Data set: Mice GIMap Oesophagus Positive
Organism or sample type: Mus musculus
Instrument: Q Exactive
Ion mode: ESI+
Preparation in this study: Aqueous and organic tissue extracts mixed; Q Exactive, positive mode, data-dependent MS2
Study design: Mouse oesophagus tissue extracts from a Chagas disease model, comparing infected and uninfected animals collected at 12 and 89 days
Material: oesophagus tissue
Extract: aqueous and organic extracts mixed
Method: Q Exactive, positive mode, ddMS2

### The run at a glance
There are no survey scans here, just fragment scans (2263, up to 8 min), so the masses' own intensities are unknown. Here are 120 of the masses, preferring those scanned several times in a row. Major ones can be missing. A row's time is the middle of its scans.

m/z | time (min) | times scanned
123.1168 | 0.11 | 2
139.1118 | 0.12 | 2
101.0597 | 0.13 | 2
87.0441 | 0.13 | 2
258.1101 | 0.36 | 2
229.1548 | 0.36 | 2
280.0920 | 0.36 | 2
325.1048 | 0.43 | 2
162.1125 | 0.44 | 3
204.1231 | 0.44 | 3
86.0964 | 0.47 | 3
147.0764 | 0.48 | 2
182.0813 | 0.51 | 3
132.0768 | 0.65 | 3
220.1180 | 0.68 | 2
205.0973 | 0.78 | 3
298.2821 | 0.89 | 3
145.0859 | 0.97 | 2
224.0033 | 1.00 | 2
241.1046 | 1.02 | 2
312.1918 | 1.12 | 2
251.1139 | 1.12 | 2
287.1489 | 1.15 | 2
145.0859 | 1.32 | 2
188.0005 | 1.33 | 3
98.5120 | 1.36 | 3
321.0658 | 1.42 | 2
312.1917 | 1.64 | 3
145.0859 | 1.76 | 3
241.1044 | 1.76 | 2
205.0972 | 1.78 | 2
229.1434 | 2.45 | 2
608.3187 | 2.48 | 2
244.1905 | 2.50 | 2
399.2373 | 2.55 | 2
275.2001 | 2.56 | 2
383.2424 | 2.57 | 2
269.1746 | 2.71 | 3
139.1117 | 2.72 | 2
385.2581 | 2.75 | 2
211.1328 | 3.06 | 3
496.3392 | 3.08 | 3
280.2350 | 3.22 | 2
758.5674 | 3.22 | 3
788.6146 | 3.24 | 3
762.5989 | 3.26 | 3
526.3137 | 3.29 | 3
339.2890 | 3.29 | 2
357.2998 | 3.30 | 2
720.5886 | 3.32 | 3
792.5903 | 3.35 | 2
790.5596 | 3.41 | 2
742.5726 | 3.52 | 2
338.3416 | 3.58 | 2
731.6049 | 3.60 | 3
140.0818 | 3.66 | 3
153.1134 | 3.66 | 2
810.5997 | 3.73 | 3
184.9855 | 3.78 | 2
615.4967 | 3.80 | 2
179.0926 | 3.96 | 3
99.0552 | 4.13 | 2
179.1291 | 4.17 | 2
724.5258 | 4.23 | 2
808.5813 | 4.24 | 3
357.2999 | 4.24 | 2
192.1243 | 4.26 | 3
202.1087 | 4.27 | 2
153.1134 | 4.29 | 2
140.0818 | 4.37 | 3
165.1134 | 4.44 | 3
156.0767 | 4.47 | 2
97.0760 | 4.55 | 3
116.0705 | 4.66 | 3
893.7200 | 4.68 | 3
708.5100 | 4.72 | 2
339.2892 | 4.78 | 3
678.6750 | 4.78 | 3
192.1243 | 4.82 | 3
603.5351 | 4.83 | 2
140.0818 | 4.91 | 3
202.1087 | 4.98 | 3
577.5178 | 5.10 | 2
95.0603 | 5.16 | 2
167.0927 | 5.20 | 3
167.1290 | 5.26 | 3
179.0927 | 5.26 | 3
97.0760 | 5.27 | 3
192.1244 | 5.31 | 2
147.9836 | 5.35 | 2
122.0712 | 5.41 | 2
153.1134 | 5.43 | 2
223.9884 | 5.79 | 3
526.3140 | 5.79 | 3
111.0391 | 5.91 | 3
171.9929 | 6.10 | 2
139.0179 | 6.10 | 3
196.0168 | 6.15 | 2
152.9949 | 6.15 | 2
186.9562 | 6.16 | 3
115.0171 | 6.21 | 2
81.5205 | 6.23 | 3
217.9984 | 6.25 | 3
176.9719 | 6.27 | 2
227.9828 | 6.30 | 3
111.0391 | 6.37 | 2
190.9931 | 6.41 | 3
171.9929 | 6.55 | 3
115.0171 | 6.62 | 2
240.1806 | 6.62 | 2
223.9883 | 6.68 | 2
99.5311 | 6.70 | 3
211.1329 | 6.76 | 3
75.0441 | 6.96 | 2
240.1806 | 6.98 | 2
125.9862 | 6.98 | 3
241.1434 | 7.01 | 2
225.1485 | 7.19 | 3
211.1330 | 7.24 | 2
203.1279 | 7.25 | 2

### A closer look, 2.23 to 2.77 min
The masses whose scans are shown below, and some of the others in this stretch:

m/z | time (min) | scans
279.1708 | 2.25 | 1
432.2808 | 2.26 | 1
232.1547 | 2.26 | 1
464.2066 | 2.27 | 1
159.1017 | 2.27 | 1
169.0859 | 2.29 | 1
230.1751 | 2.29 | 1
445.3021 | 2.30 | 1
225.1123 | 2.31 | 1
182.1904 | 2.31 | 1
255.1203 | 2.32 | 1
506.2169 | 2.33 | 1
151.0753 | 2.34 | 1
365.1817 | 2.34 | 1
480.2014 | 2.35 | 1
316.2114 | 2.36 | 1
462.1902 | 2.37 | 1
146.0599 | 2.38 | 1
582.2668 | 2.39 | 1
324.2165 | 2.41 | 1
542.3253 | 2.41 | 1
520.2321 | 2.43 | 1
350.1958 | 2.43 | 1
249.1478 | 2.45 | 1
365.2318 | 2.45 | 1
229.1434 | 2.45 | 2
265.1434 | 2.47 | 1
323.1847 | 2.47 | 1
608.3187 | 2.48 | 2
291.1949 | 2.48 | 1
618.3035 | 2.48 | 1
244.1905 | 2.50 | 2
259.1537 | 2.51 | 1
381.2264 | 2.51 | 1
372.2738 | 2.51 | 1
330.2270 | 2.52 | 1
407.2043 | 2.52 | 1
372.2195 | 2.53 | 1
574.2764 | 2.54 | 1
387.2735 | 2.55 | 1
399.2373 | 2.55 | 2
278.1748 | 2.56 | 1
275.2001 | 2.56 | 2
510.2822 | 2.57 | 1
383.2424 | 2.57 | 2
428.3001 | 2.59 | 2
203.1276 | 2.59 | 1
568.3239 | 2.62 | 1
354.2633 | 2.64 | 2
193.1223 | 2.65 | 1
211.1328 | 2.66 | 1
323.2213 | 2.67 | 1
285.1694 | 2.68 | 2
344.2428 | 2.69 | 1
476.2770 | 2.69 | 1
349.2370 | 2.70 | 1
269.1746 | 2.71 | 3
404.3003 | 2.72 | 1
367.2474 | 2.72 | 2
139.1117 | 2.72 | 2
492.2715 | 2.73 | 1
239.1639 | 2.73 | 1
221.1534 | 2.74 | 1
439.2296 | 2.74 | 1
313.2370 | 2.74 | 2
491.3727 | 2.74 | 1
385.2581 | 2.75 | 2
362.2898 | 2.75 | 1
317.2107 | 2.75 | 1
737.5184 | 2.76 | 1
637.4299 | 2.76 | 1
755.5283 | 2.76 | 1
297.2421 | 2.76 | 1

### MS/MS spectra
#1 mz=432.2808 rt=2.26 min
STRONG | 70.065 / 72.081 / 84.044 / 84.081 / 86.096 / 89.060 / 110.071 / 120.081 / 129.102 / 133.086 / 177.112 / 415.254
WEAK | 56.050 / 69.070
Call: Best ion formula, uncertain: C18H42NO10+. Estimated probability 0.90. Likely class: Organooxygen compounds. This scan alone may not settle the call.
Peaks:
415.254 C18H39O10+ (loss of NH3)
177.112 C8H17O4+
133.086 C6H13O3+
89.060 C4H9O2+
69.070 C5H9+

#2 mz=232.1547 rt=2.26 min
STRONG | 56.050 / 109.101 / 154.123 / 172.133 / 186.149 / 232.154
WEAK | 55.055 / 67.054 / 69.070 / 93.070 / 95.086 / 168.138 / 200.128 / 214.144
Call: The ion is C11H22NO4+. Estimated probability 0.99. Likely class: Carboxylic acids and derivatives.
Peaks:
232.154 C11H22NO4+ (precursor)
214.144 C11H20NO3+ (loss of H2O)
200.128 C10H18NO3+ (loss of CH4O)
186.149 C10H20NO2+ (loss of CH2O2)
172.133 C9H18NO2+ (loss of C2H4O2)
168.138 C10H18NO+ (loss of CH2O2 + H2O)
154.123 C9H16NO+ (loss of C2H6O3)
109.101 C8H13+
95.086 C7H11+
93.070 C7H9+
69.070 C5H9+
67.054 C5H7+
56.050 C3H6N+
55.055 C4H7+

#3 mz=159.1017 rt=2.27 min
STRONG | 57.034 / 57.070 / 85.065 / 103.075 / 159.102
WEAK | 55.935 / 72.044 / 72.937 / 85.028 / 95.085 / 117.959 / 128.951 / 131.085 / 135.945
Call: The ion is C8H15O3+. Estimated probability 0.99.
Peaks:
159.102 C8H15O3+ (precursor)
103.075 C5H11O2+ (loss of C3H4O)
95.085 C7H11+ (loss of CH2O2 + H2O)
85.065 C5H9O+ (loss of C3H6O2)
85.028 C4H5O2+ (loss of C4H10O)
57.070 C4H9+
57.034 C3H5O+
Possible structures (probability):
3-oxopropyl 3-methylbutanoate, CC(C)CC(=O)OCCC=O as [M+H]+: 18%
3-(3-methylbutyryl)-glycerol, CC(C)CC(=O)OCC(O)CO as [M+H-H2O]+: 7%
pentanoic acid 2,3-dihydroxy-propyl ester, CCCCC(=O)OCC(O)CO as [M+H-H2O]+: 5%
other: 70%

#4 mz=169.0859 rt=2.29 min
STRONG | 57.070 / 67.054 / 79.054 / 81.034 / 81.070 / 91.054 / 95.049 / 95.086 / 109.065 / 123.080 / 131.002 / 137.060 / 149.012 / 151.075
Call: The ion is C9H13O3+. Estimated probability 1.00.
Peaks:
151.075 C9H11O2+ (loss of H2O)
137.060 C8H9O2+ (loss of CH4O)
123.080 C8H11O+ (loss of CH2O2)
109.065 C7H9O+ (loss of C2H4O2)
95.086 C7H11+ (loss of C2H2O3)
95.049 C6H7O+ (loss of C3H6O2)
91.054 C7H7+ (loss of C2H6O3)
81.070 C6H9+ (loss of C3H4O3)
81.034 C5H5O+ (loss of C4H8O2)
79.054 C6H7+ (loss of C3H6O3)
67.054 C5H7+
57.070 C4H9+

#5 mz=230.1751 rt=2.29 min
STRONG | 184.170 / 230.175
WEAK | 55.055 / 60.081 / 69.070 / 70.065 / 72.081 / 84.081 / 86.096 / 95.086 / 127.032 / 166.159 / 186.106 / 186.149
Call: Level 3: related to the [M+H]+ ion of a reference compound, CC(C)CC(NCCCCCC(=O)O)C(=O)O, with -O (-15.9949 Da). (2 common, 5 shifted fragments) Likely C12H23NO3, observed as [M+H]+. The formula is firmer than the structure.
Peaks:
230.175 C12H24NO3+ (precursor)
184.170 C11H22NO+ (loss of CH2O2)
166.159 C11H20N+ (loss of CH2O2 + H2O)
86.096 C5H12N+
69.070 C5H9+

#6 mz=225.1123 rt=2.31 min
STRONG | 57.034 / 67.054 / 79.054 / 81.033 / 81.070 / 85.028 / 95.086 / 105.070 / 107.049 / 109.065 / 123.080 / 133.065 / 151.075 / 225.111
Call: The ion is C12H17O4+. Estimated probability 0.99.
Peaks:
225.111 C12H17O4+ (precursor)
151.075 C9H11O2+ (loss of C3H6O2)
133.065 C9H9O+ (loss of C3H8O3)
123.080 C8H11O+
109.065 C7H9O+
107.049 C7H7O+
105.070 C8H9+
95.086 C7H11+
85.028 C4H5O2+
81.070 C6H9+
81.033 C5H5O+
79.054 C6H7+
67.054 C5H7+
57.034 C3H5O+

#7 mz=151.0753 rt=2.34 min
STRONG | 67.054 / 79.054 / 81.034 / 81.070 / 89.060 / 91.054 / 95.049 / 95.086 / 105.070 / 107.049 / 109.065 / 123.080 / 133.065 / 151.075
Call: The ion is C9H11O2+. Estimated probability 1.00.
Peaks:
151.075 C9H11O2+ (precursor)
133.065 C9H9O+ (loss of H2O)
123.080 C8H11O+ (loss of CO)
109.065 C7H9O+ (loss of C2H2O)
107.049 C7H7O+ (loss of C2H4O)
105.070 C8H9+ (loss of CH2O2)
95.086 C7H11+ (loss of C2O2)
95.049 C6H7O+ (loss of C3H4O)
91.054 C7H7+ (loss of C2H4O2)
81.070 C6H9+ (loss of C3H2O2)
81.034 C5H5O+ (loss of C4H6O)
79.054 C6H7+ (loss of C3H4O2)
67.054 C5H7+ (loss of C4H4O2)

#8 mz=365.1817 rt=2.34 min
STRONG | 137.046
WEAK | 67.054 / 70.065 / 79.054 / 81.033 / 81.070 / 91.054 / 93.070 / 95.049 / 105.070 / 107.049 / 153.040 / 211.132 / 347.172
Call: Likely formula C17H24N4O5 ([M+H]+, ion C17H25N4O5+). Estimated probability 0.94.
Peaks:
347.172 C17H23N4O4+ (loss of H2O)
137.046 C5H5N4O+

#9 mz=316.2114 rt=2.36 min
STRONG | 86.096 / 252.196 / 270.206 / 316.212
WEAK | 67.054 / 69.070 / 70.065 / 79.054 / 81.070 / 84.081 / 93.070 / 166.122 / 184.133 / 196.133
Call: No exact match. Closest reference: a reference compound, CC(C)CC(NCCCCCC(=O)O)C(=O)O ([M+H]+ 246.1700), shifted by +70.0419 (+C4H6O). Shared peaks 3, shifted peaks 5. Formula C16H29NO5, [M+H]+. The formula is firmer than the structure.
Peaks:
316.212 C16H30NO5+ (precursor)
270.206 C15H28NO3+ (loss of CH2O2)
252.196 C15H26NO2+ (loss of CH2O2 + H2O)
196.133 C11H18NO2+
184.133 C10H18NO2+
86.096 C5H12N+
69.070 C5H9+

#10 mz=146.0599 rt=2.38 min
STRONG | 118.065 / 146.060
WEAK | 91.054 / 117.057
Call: The ion is C9H8NO+. Estimated probability 1.00.
Peaks:
146.060 C9H8NO+ (precursor)
118.065 C8H8N+ (loss of CO)
91.054 C7H7+ (loss of C2HNO)

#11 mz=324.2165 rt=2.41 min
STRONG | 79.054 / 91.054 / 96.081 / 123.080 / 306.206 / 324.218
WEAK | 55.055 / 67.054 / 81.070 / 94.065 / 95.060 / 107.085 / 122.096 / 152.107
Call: The ion is C18H30NO4+. Estimated probability 0.99.
Peaks:
324.218 C18H30NO4+ (precursor)
306.206 C18H28NO3+ (loss of H2O)
152.107 C9H14NO+
123.080 C8H11O+
122.096 C8H12N+
107.085 C8H11+
96.081 C6H10N+
94.065 C6H8N+
91.054 C7H7+
81.070 C6H9+
79.054 C6H7+
67.054 C5H7+
55.055 C4H7+

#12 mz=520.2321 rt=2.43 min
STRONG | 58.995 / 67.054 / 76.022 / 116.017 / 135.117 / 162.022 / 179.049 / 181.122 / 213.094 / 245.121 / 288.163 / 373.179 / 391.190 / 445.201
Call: Likely formula C22H37N3O9S ([M+H]+, ion C22H38N3O9S+). Estimated probability 0.95. Likely class: Carboxylic acids and derivatives.
Peaks:
445.201 C20H33N2O7S+ (loss of C2H5NO2)
391.190 C17H31N2O6S+
373.179 C17H29N2O5S+
288.163 C14H26NO3S+
245.121 C12H21O3S+
213.094 C11H17O2S+
181.122 C11H17O2+
162.022 C5H8NO3S+
135.117 C10H15+
116.017 C4H6NOS+
76.022 C2H6NS+
67.054 C5H7+
58.995 C2H3S+

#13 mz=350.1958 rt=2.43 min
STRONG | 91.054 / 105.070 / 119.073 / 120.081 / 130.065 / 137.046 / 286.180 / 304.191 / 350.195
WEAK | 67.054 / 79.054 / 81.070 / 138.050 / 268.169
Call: Likely formula C19H27NO5 ([M+H]+, ion C19H28NO5+). Estimated probability 0.86.
Peaks:
350.195 C19H28NO5+ (precursor)
304.191 C18H26NO3+ (loss of CH2O2)
286.180 C18H24NO2+ (loss of CH2O2 + H2O)
268.169 C18H22NO+
130.065 C9H8N+
120.081 C8H10N+
119.073 C8H9N+•
105.070 C8H9+
91.054 C7H7+
81.070 C6H9+
79.054 C6H7+
67.054 C5H7+

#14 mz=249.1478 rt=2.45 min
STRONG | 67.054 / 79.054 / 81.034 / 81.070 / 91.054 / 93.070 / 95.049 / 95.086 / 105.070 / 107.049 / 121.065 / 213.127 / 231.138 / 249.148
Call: The ion is C15H21O3+. Estimated probability 1.00.
Peaks:
249.148 C15H21O3+ (precursor)
231.138 C15H19O2+ (loss of H2O)
213.127 C15H17O+ (loss of 2 H2O)
121.065 C8H9O+
107.049 C7H7O+
105.070 C8H9+
95.086 C7H11+
95.049 C6H7O+
93.070 C7H9+
91.054 C7H7+
81.070 C6H9+
81.034 C5H5O+
79.054 C6H7+
67.054 C5H7+

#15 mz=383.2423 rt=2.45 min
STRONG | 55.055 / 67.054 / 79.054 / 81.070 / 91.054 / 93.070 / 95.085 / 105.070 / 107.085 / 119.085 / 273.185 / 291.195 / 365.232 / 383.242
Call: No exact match. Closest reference: alprostadil, CCCCCC(O)C=CC1C(O)CC(=O)C1CCCCCCC(=O)O ([M+H-H2O]+ 337.2373), shifted by +46.0055 (+CH2O2). 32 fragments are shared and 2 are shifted. Ion formula C21H35O6+. Treat the relationship as a lead only.
Peaks:
383.242 C21H35O6+ (precursor)
365.232 C21H33O5+ (loss of H2O)
119.085 C9H11+
107.085 C8H11+
105.070 C8H9+
95.085 C7H11+
93.070 C7H9+
91.054 C7H7+
81.070 C6H9+
79.054 C6H7+
67.054 C5H7+
55.055 C4H7+

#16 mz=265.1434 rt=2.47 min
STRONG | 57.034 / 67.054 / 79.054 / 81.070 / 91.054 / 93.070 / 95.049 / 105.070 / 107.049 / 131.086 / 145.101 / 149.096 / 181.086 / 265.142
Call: The ion is C15H21O4+. Estimated probability 0.99.
Peaks:
265.142 C15H21O4+ (precursor)
181.086 C10H13O3+ (loss of C5H8O)
149.096 C10H13O+
145.101 C11H13+
131.086 C10H11+
107.049 C7H7O+
105.070 C8H9+
95.049 C6H7O+
93.070 C7H9+
91.054 C7H7+
81.070 C6H9+
79.054 C6H7+
67.054 C5H7+
57.034 C3H5O+

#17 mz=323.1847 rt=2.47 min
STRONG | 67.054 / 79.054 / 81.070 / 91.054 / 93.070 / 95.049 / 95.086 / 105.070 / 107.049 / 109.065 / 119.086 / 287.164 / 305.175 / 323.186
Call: The ion is C18H27O5+. Estimated probability 0.99.
Peaks:
323.186 C18H27O5+ (precursor)
305.175 C18H25O4+ (loss of H2O)
287.164 C18H23O3+ (loss of 2 H2O)
119.086 C9H11+
109.065 C7H9O+
107.049 C7H7O+
105.070 C8H9+
95.086 C7H11+
95.049 C6H7O+
93.070 C7H9+
91.054 C7H7+
81.070 C6H9+
79.054 C6H7+
67.054 C5H7+

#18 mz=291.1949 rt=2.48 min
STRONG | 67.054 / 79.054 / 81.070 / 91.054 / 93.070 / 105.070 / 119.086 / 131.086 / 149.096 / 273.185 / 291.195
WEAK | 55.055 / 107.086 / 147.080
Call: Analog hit: Prostaglandin A1 | CCCCCC(O)C=CC1C=CC(=O)C1CCCCCCC(=O)O | [M+H-H2O]+ | delta -28.0313 | -C2H4. (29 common, 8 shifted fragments) That gives C18H27O3+. Treat the relationship as a lead only.
Peaks:
291.195 C18H27O3+ (precursor)
273.185 C18H25O2+ (loss of H2O)
147.080 C10H11O+
131.086 C10H11+
119.086 C9H11+
107.086 C8H11+
105.070 C8H9+
93.070 C7H9+
91.054 C7H7+
81.070 C6H9+
79.054 C6H7+
67.054 C5H7+
55.055 C4H7+

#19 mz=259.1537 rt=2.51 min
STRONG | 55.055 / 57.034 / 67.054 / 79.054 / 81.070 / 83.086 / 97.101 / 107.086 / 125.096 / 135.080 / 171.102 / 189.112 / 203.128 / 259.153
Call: Likely formula C13H22O5 ([M+H]+, ion C13H23O5+). Estimated probability 0.86.
Peaks:
259.153 C13H23O5+ (precursor)
203.128 C10H19O4+ (loss of C3H4O)
189.112 C9H17O4+ (loss of C4H6O)
171.102 C9H15O3+ (loss of C4H8O2)
135.080 C9H11O+
125.096 C8H13O+
107.086 C8H11+
97.101 C7H13+
83.086 C6H11+
81.070 C6H9+
79.054 C6H7+
67.054 C5H7+
57.034 C3H5O+
55.055 C4H7+
Possible structures for C13H22O5 [M+H]+ (probability):
COC(=O)CCCCCCCC(=O)OCC1CO1 (in silico): 5%
9-[(3-methyloxiran-2-yl)methoxy]-9-oxononanoic acid, CC1OC1COC(=O)CCCCCCCC(=O)O: 4%
10-(oxiran-2-ylmethoxy)-10-oxodecanoic acid, O=C(O)CCCCCCCCC(=O)OCC1CO1: 3%
other: 88%

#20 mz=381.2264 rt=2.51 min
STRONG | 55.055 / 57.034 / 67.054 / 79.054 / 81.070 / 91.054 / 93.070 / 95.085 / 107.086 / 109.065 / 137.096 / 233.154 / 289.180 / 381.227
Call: Best ion formula, uncertain: C21H33O6+. Estimated probability 0.53.
Peaks:
381.227 C21H33O6+ (precursor)
289.180 C18H25O3+ (loss of C3H8O3)
233.154 C15H21O2+
137.096 C9H13O+
109.065 C7H9O+
107.086 C8H11+
95.085 C7H11+
93.070 C7H9+
91.054 C7H7+
81.070 C6H9+
79.054 C6H7+
67.054 C5H7+
57.034 C3H5O+
55.055 C4H7+

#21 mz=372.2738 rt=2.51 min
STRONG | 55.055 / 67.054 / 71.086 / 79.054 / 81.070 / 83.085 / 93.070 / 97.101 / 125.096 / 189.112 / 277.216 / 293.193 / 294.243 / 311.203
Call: Likely formula C20H37NO5 ([M+H]+, ion C20H38NO5+). Estimated probability 0.77.
Peaks:
294.243 C18H32NO2+ (loss of C2H6O3)
277.216 C18H29O2+
189.112 C9H17O4+
125.096 C8H13O+
97.101 C7H13+
93.070 C7H9+
83.085 C6H11+
81.070 C6H9+
79.054 C6H7+
71.086 C5H11+
67.054 C5H7+
55.055 C4H7+

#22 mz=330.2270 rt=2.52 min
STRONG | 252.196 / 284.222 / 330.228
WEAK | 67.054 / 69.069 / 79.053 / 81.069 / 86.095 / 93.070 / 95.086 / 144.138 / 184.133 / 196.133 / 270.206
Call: Likely formula C17H31NO5 ([M+H]+, ion C17H32NO5+). Estimated probability 0.96.
Peaks:
330.228 C17H32NO5+ (precursor)
284.222 C16H30NO3+ (loss of CH2O2)
270.206 C15H28NO3+ (loss of C2H4O2)
252.196 C15H26NO2+ (loss of C2H6O3)
196.133 C11H18NO2+
184.133 C10H18NO2+
144.138 C8H18NO+
95.086 C7H11+
93.070 C7H9+
86.095 C5H12N+
81.069 C6H9+
79.053 C6H7+
69.069 C5H9+
67.054 C5H7+

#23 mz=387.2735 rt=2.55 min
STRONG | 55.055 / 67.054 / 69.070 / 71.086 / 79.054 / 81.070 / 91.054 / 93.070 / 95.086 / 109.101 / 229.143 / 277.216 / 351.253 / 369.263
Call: Likely formula C21H38O6 ([M+H]+, ion C21H39O6+). Estimated probability 0.89.
Peaks:
369.263 C21H37O5+ (loss of H2O)
351.253 C21H35O4+ (loss of 2 H2O)
277.216 C18H29O2+
229.143 C12H21O4+
109.101 C8H13+
95.086 C7H11+
93.070 C7H9+
91.054 C7H7+
81.070 C6H9+
79.054 C6H7+
71.086 C5H11+
69.070 C5H9+
67.054 C5H7+
55.055 C4H7+

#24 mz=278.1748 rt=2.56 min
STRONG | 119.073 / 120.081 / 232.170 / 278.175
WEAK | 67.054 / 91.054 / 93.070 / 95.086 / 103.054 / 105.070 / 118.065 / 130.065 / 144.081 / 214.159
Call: Likely formula C16H23NO3 ([M+H]+, ion C16H24NO3+). Estimated probability 0.98.
Peaks:
278.175 C16H24NO3+ (precursor)
232.170 C15H22NO+ (loss of CH2O2)
214.159 C15H20N+ (loss of CH2O2 + H2O)
130.065 C9H8N+
120.081 C8H10N+
119.073 C8H9N+•
105.070 C8H9+
103.054 C8H7+
95.086 C7H11+
91.054 C7H7+
Possible structures for C16H23NO3 [M+H]+ (probability):
CCCCCC(=O)CNC(Cc1ccccc1)C(=O)O (in silico): 18%
other: 82%

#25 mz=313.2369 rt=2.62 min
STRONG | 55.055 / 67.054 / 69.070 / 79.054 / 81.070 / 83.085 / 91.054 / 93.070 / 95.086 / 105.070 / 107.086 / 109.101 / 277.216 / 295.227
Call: The ion is C18H33O4+. Estimated probability 1.00.
Peaks:
295.227 C18H31O3+ (loss of H2O)
277.216 C18H29O2+ (loss of 2 H2O)
109.101 C8H13+
107.086 C8H11+
105.070 C8H9+
95.086 C7H11+
93.070 C7H9+
91.054 C7H7+
83.085 C6H11+
81.070 C6H9+
79.054 C6H7+
69.070 C5H9+
67.054 C5H7+
55.055 C4H7+
Possible structures for C18H32O4 [M+H]+ (probability):
CCCCCC(=O)CCCC(=O)CCCCCCCC(=O)O (in silico): 8%
other: 92%

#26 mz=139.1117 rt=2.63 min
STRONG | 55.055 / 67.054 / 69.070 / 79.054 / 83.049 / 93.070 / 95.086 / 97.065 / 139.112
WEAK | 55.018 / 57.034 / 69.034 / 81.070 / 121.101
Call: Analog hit: Perillaldehyde | C=C(C)C1CC=C(C=O)CC1 | [M+H]+ | delta -12.0000 | -C. 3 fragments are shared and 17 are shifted. Formula C9H14O, [M+H]+. The scaffold is a hypothesis.
Peaks:
139.112 C9H15O+ (precursor)
121.101 C9H13+ (loss of H2O)
97.065 C6H9O+ (loss of C3H6)
95.086 C7H11+ (loss of C2H4O)
93.070 C7H9+ (loss of C2H6O)
83.049 C5H7O+ (loss of C4H8)
81.070 C6H9+ (loss of C3H6O)
79.054 C6H7+ (loss of C3H8O)
69.070 C5H9+ (loss of C4H6O)
69.034 C4H5O+ (loss of C5H10)
67.054 C5H7+ (loss of C4H8O)
57.034 C3H5O+ (loss of C6H10)
55.055 C4H7+ (loss of C5H8O)
55.018 C3H3O+ (loss of C6H12)

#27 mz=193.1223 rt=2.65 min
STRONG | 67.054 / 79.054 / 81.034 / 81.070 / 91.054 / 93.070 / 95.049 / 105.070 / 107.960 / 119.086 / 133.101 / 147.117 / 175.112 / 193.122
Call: The ion is C12H17O2+. Estimated probability 1.00.
Peaks:
193.122 C12H17O2+ (precursor)
175.112 C12H15O+ (loss of H2O)
147.117 C11H15+ (loss of CH2O2)
133.101 C10H13+ (loss of C2H4O2)
119.086 C9H11+ (loss of C3H6O2)
105.070 C8H9+ (loss of C4H8O2)
95.049 C6H7O+ (loss of C6H10O)
93.070 C7H9+
91.054 C7H7+
81.070 C6H9+
81.034 C5H5O+
79.054 C6H7+
67.054 C5H7+

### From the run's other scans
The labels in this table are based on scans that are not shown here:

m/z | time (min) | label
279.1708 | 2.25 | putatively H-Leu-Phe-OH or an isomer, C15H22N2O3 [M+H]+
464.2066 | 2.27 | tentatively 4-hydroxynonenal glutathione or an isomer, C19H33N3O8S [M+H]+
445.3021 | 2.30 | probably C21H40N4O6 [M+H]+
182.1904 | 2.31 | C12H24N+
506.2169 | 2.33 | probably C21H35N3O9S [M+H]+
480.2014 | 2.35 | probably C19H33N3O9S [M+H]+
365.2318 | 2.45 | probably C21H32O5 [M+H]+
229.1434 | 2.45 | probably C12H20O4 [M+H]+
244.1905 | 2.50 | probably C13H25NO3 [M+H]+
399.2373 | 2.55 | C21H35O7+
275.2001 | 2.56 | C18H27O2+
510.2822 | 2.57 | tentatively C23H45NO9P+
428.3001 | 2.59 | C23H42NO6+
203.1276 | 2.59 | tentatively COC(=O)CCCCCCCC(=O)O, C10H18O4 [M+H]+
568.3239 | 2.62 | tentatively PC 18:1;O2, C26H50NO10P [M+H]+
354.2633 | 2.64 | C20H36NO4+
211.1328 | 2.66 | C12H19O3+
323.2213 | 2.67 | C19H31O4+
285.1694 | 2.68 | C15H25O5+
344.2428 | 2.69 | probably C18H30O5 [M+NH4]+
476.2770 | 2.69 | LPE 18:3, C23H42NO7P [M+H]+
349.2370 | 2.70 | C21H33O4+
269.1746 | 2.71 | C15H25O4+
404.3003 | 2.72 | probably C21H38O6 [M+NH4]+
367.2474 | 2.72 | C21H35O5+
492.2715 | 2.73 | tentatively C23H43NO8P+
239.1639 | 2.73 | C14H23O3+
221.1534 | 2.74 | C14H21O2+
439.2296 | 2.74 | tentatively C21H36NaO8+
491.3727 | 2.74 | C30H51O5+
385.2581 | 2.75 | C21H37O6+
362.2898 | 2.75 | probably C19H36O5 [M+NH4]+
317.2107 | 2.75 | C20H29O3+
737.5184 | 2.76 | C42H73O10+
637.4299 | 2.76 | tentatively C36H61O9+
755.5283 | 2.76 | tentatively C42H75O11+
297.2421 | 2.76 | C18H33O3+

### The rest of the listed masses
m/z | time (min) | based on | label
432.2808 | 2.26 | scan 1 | tentatively C18H42NO10+
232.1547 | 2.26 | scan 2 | C11H22NO4+
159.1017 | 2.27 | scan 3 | C8H15O3+
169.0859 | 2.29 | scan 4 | C9H13O3+
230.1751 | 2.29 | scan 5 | probably C12H23NO3 [M+H]+
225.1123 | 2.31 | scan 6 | C12H17O4+
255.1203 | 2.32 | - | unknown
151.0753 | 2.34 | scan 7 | C9H11O2+
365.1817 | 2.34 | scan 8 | probably C17H24N4O5 [M+H]+
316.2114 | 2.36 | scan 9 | probably C16H29NO5 [M+H]+
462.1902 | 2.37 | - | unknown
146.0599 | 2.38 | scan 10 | C9H8NO+
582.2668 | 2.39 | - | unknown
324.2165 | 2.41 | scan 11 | C18H30NO4+
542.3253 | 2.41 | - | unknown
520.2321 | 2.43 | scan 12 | probably C22H37N3O9S [M+H]+
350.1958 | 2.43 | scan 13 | probably C19H27NO5 [M+H]+
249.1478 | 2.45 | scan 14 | C15H21O3+
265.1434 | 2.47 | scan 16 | C15H21O4+
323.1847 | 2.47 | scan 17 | C18H27O5+
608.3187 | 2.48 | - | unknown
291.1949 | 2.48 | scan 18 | C18H27O3+
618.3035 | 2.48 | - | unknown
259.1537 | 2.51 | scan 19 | probably C13H22O5 [M+H]+
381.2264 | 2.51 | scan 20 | tentatively C21H33O6+
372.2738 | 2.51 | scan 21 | probably C20H37NO5 [M+H]+
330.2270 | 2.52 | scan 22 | probably C17H31NO5 [M+H]+
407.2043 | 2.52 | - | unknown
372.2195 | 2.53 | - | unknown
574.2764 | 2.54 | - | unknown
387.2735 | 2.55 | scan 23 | probably C21H38O6 [M+H]+
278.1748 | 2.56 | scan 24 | probably C16H23NO3 [M+H]+
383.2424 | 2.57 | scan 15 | C21H35O6+
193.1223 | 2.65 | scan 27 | C12H17O2+
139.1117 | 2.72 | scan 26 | probably C9H14O [M+H]+
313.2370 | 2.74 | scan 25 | C18H33O4+